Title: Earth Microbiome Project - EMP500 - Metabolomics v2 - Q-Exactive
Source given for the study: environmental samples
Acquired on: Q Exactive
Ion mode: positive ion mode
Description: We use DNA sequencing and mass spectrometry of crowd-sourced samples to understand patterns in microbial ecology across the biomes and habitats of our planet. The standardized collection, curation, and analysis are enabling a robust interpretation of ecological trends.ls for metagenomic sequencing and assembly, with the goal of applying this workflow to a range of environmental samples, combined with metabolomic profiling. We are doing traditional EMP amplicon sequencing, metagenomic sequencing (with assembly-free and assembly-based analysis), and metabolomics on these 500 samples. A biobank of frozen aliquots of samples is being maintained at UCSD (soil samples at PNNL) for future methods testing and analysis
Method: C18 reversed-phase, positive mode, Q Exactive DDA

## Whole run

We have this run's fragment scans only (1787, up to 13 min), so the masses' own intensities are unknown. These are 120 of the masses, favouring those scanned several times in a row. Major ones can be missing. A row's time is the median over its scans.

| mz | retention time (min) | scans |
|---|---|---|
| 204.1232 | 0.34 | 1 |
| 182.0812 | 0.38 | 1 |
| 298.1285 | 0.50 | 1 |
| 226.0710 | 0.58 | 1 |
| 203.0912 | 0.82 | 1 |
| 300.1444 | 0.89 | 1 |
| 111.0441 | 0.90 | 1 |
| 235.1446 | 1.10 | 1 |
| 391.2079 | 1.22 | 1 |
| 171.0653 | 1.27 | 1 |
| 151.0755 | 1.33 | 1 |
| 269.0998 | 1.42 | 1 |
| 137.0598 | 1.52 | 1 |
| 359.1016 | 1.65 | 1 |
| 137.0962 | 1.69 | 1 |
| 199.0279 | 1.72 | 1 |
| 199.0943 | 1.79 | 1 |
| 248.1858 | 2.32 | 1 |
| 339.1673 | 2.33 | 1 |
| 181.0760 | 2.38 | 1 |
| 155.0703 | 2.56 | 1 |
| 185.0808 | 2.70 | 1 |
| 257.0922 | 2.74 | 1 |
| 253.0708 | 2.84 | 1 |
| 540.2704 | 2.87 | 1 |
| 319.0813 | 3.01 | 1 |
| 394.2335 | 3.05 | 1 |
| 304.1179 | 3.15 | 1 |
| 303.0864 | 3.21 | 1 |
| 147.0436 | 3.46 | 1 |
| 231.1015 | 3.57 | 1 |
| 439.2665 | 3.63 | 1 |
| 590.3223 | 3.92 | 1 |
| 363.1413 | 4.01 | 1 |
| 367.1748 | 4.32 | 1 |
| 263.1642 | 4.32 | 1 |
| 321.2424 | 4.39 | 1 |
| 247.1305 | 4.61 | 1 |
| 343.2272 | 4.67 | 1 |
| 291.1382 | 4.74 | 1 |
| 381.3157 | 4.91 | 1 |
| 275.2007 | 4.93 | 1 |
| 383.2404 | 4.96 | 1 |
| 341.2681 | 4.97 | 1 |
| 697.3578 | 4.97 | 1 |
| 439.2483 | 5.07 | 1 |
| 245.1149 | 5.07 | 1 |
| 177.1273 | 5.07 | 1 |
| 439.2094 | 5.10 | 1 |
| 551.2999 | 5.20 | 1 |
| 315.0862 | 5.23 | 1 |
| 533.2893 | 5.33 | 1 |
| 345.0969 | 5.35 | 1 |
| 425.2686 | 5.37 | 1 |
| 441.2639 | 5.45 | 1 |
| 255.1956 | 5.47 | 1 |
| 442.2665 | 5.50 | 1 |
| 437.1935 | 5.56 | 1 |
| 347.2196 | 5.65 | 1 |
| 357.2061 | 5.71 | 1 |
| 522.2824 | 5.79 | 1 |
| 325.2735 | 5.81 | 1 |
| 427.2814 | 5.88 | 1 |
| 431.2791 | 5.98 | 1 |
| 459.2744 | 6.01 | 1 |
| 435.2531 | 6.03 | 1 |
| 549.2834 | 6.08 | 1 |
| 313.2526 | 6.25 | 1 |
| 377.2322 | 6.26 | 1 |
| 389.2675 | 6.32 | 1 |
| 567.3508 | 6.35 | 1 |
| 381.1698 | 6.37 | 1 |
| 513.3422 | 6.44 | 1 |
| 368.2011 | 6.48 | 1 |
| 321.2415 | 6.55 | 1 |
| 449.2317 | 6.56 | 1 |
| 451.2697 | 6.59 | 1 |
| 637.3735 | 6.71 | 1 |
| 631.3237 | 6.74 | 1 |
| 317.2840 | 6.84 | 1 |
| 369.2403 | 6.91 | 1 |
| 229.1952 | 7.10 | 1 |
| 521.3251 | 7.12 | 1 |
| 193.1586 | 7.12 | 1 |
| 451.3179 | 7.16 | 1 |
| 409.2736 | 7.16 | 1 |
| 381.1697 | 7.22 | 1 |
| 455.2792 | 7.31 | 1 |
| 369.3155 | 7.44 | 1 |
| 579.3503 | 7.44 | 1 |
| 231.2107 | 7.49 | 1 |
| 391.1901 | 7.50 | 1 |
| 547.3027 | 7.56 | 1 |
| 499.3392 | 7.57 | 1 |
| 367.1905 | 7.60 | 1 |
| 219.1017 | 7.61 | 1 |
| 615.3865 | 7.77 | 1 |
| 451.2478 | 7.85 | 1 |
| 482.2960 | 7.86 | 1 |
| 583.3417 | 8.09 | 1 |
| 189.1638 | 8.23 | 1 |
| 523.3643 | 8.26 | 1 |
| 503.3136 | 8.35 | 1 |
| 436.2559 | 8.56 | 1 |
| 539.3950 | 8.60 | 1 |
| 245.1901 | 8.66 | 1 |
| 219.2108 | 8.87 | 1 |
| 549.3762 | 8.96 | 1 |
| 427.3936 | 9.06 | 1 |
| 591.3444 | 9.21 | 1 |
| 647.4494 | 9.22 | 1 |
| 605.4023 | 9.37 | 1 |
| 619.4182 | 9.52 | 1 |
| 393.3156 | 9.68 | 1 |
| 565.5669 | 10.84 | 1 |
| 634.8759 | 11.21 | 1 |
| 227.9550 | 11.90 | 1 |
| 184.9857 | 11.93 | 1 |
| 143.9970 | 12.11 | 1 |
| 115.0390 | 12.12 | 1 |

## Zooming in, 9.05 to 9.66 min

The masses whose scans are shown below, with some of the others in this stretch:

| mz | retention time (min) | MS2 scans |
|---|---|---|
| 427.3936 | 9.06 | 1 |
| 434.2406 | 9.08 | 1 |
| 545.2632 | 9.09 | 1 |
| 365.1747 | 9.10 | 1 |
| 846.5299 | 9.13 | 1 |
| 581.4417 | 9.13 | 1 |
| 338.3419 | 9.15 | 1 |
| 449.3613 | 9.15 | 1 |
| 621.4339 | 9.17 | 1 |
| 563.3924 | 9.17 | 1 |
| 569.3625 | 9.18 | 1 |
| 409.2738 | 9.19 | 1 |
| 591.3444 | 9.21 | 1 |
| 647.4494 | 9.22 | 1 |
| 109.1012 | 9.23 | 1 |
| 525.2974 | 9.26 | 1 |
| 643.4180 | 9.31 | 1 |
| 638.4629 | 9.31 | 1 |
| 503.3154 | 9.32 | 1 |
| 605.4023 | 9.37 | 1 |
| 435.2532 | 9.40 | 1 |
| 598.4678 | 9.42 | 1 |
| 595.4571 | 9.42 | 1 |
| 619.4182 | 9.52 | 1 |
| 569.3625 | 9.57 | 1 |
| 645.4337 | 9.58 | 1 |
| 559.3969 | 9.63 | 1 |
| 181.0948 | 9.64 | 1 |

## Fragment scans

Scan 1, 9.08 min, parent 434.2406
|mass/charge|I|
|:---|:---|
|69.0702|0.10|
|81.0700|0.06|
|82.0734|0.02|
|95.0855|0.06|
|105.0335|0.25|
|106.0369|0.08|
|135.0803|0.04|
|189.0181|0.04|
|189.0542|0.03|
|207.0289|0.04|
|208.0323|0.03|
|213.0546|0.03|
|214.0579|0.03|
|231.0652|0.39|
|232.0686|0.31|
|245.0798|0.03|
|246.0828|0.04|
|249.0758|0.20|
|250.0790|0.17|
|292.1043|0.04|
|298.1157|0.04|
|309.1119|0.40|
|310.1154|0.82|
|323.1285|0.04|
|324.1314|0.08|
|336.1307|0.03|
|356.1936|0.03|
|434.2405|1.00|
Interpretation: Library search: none. Formula: undetermined. Low-mass fragments fit 95.0855 C7H11+, 81.0700 C6H9+, 69.0702 C5H9+.

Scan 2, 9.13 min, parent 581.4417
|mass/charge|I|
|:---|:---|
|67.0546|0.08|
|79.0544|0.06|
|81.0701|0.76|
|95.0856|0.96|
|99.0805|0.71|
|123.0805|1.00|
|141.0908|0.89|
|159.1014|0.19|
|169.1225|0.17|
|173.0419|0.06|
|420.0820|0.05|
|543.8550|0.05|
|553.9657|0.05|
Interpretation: Assigned ions: 123.0805 C8H11O+, 95.0856 C7H11+. Best formula C34H60O7 as [M+H]+; not identified further.

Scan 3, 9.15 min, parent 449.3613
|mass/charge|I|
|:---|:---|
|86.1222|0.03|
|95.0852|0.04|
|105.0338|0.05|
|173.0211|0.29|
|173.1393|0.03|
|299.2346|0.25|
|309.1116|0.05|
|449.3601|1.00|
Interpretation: Best ion formula, uncertain: C28H49O4+. A better scan would help confirm this.

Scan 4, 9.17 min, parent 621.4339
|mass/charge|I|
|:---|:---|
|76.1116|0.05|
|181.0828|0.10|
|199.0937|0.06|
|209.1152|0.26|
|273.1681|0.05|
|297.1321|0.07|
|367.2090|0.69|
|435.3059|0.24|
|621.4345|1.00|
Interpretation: Assigned product ions: 367.2090 C18H32NaO6+, 273.1681 C12H26NaO5+, 209.1152 C10H18NaO3+, 199.0937 C8H16NaO4+, 181.0828 C8H14NaO3+. Best ion formula, uncertain: C34H62NaO8+. Estimated probability 0.51.

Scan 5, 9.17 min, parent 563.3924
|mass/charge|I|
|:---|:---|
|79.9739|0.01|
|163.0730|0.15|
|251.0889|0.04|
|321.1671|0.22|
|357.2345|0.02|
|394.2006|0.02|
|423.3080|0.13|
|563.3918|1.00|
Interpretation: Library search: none. Tentative formulas, best first: C31H56NaO7+ 0.18.

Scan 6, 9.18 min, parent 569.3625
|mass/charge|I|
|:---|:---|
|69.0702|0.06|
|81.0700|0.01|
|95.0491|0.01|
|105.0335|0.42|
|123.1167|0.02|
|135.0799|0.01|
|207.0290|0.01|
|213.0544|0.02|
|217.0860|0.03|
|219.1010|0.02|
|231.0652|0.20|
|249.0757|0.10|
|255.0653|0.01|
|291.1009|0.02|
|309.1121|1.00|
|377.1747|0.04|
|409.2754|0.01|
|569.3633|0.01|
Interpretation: Assigned ions: 309.1121 C19H17O4+, 231.0652 C13H11O4+, 105.0335 C7H5O+. Ion formula C38H49O4+; adduct and structure open. Estimated probability 0.99.

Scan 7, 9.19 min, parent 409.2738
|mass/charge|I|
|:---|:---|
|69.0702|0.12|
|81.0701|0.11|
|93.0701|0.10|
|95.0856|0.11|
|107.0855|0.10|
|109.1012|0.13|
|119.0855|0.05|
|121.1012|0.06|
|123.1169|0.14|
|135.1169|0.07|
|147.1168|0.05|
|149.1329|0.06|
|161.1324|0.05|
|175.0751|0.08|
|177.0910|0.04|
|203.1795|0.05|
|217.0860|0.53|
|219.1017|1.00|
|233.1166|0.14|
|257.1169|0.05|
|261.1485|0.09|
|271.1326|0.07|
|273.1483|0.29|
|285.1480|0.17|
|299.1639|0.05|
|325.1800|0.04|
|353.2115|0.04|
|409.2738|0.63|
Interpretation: Fragments: 285.1480 C18H21O3+, 219.1017 C13H15O3+, 217.0860 C13H13O3+. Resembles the [M+H-H2O]+ spectrum of 4-hydroxy-3-[(2E,6E)-4-hydroxy-3,7,11-trimethyldodeca-2,6,10-trienyl]benzoic acid (CC(C)=CCCC(C)=CCC(O)C(C)=CCc1cc(C(=O)O)ccc1O, m/z 341.2111); the precursor differs by +C5H8. Ion formula C27H37O3+. The formula is firmer than the structure.

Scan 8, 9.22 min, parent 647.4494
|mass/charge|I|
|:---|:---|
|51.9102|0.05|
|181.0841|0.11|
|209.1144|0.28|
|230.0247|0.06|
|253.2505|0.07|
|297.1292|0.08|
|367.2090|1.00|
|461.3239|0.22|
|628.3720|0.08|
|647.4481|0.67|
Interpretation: Assigned product ions: 367.2090 C18H32NaO6+, 209.1144 C10H18NaO3+. Best ion formula, uncertain: C36H64NaO8+. Estimated probability 0.80.

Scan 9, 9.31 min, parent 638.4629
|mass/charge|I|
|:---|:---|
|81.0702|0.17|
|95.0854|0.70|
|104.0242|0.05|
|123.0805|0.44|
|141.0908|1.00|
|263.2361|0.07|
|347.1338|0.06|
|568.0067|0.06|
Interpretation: Ion C36H64NO8+, likely [M+NH4]+ of C36H60O8; structure open. Another ion of the same compound would help confirm this. Estimated probability 0.79.

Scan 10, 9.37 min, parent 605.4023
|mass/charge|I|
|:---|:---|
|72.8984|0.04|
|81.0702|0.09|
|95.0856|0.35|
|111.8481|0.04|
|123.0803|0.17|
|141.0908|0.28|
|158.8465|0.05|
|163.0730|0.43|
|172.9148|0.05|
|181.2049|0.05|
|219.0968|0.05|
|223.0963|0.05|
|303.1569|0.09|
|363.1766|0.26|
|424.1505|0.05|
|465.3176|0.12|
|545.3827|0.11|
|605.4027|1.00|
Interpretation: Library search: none. Formula: undetermined. Low-mass fragments fit 141.0908 C8H13O2+, 123.0803 C8H11O+, 95.0856 C7H11+, 81.0702 C6H9+.

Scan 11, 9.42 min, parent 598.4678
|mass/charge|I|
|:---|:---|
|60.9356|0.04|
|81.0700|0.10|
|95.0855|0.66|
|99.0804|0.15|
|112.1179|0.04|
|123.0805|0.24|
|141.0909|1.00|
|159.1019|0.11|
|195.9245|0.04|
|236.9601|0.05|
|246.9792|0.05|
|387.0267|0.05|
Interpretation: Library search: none. Tentative formulas, best first: C34H64NO7+ 0.89. Under C34H64NO7+: assigned ions: 141.0909 C8H13O2+, 123.0805 C8H11O+, 99.0804 C6H11O+, 95.0855 C7H11+.

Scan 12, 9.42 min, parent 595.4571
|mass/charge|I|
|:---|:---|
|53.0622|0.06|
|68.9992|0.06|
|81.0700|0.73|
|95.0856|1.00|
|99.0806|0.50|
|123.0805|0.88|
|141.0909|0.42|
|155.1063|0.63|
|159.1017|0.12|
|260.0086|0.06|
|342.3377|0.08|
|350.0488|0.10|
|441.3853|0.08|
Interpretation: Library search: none. Tentative formulas, best first: C35H63O7+ 0.90. Top candidate: [M+H]+ of C35H62O7. Under C35H63O7+: peaks explained: 123.0805 C8H11O+, 95.0856 C7H11+, 81.0700 C6H9+.

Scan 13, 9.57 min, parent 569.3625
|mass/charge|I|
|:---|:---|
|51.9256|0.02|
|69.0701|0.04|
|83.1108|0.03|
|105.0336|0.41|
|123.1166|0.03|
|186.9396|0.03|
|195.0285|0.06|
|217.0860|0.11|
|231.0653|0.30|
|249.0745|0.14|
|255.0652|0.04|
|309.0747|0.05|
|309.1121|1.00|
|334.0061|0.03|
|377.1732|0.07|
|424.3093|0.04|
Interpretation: Assigned product ions: 309.1121 C19H17O4+, 231.0653 C13H11O4+, 217.0860 C13H13O3+, 105.0336 C7H5O+. Ion formula C38H49O4+; adduct and structure open. Estimated probability 0.99.

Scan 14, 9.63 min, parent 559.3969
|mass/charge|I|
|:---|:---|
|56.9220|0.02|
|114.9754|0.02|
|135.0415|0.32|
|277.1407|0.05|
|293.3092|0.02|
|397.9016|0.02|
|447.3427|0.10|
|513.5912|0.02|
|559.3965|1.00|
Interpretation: Assigned ions: 277.1407 C14H22NaO4+, 135.0415 C6H8NaO2+. Best ion formula, uncertain: C32H56NaO6+. Estimated probability 0.51.

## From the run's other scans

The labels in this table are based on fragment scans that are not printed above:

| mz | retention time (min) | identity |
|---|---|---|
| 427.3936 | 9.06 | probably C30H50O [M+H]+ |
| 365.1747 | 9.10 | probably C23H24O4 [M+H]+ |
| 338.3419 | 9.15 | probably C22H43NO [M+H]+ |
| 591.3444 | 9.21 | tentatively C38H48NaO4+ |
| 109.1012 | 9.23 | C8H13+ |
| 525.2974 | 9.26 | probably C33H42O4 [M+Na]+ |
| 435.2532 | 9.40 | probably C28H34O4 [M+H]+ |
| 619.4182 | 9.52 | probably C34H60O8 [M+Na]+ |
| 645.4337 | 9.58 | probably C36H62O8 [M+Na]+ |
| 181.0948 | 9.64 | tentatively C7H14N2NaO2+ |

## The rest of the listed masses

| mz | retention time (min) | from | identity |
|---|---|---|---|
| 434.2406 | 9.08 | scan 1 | no label |
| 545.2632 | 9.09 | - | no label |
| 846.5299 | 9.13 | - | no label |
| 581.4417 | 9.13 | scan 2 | probably C34H60O7 [M+H]+ |
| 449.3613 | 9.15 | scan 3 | tentatively C28H49O4+ |
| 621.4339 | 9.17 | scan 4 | tentatively C34H62NaO8+ |
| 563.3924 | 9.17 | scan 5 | no label |
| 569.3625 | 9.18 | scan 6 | C38H49O4+ |
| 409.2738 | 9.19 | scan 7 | C27H37O3+ |
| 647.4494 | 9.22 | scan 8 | tentatively C36H64NaO8+ |
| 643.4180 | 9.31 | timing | probably [M+Na]+ of the molecule that gives 638.4629 (C36H60O8) |
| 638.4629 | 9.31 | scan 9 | probably C36H60O8 [M+NH4]+ |
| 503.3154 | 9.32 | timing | probably [M+H]+ of the molecule that gives 525.2974 (C33H42O4) |
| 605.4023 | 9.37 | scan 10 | no label |
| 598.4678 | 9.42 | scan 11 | no label |
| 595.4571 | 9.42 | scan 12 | no label |
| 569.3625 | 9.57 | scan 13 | C38H49O4+ |
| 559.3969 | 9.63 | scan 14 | tentatively C32H56NaO6+ |

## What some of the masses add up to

- At 9.26 min, 2 masses probably come from one molecule, C33H42O4: 525.2974 [M+Na]+ and 503.3154 [M+H]+.
- At 9.31 min, 2 masses probably come from one molecule, C36H60O8: 638.4629 [M+NH4]+ and 643.4180 [M+Na]+.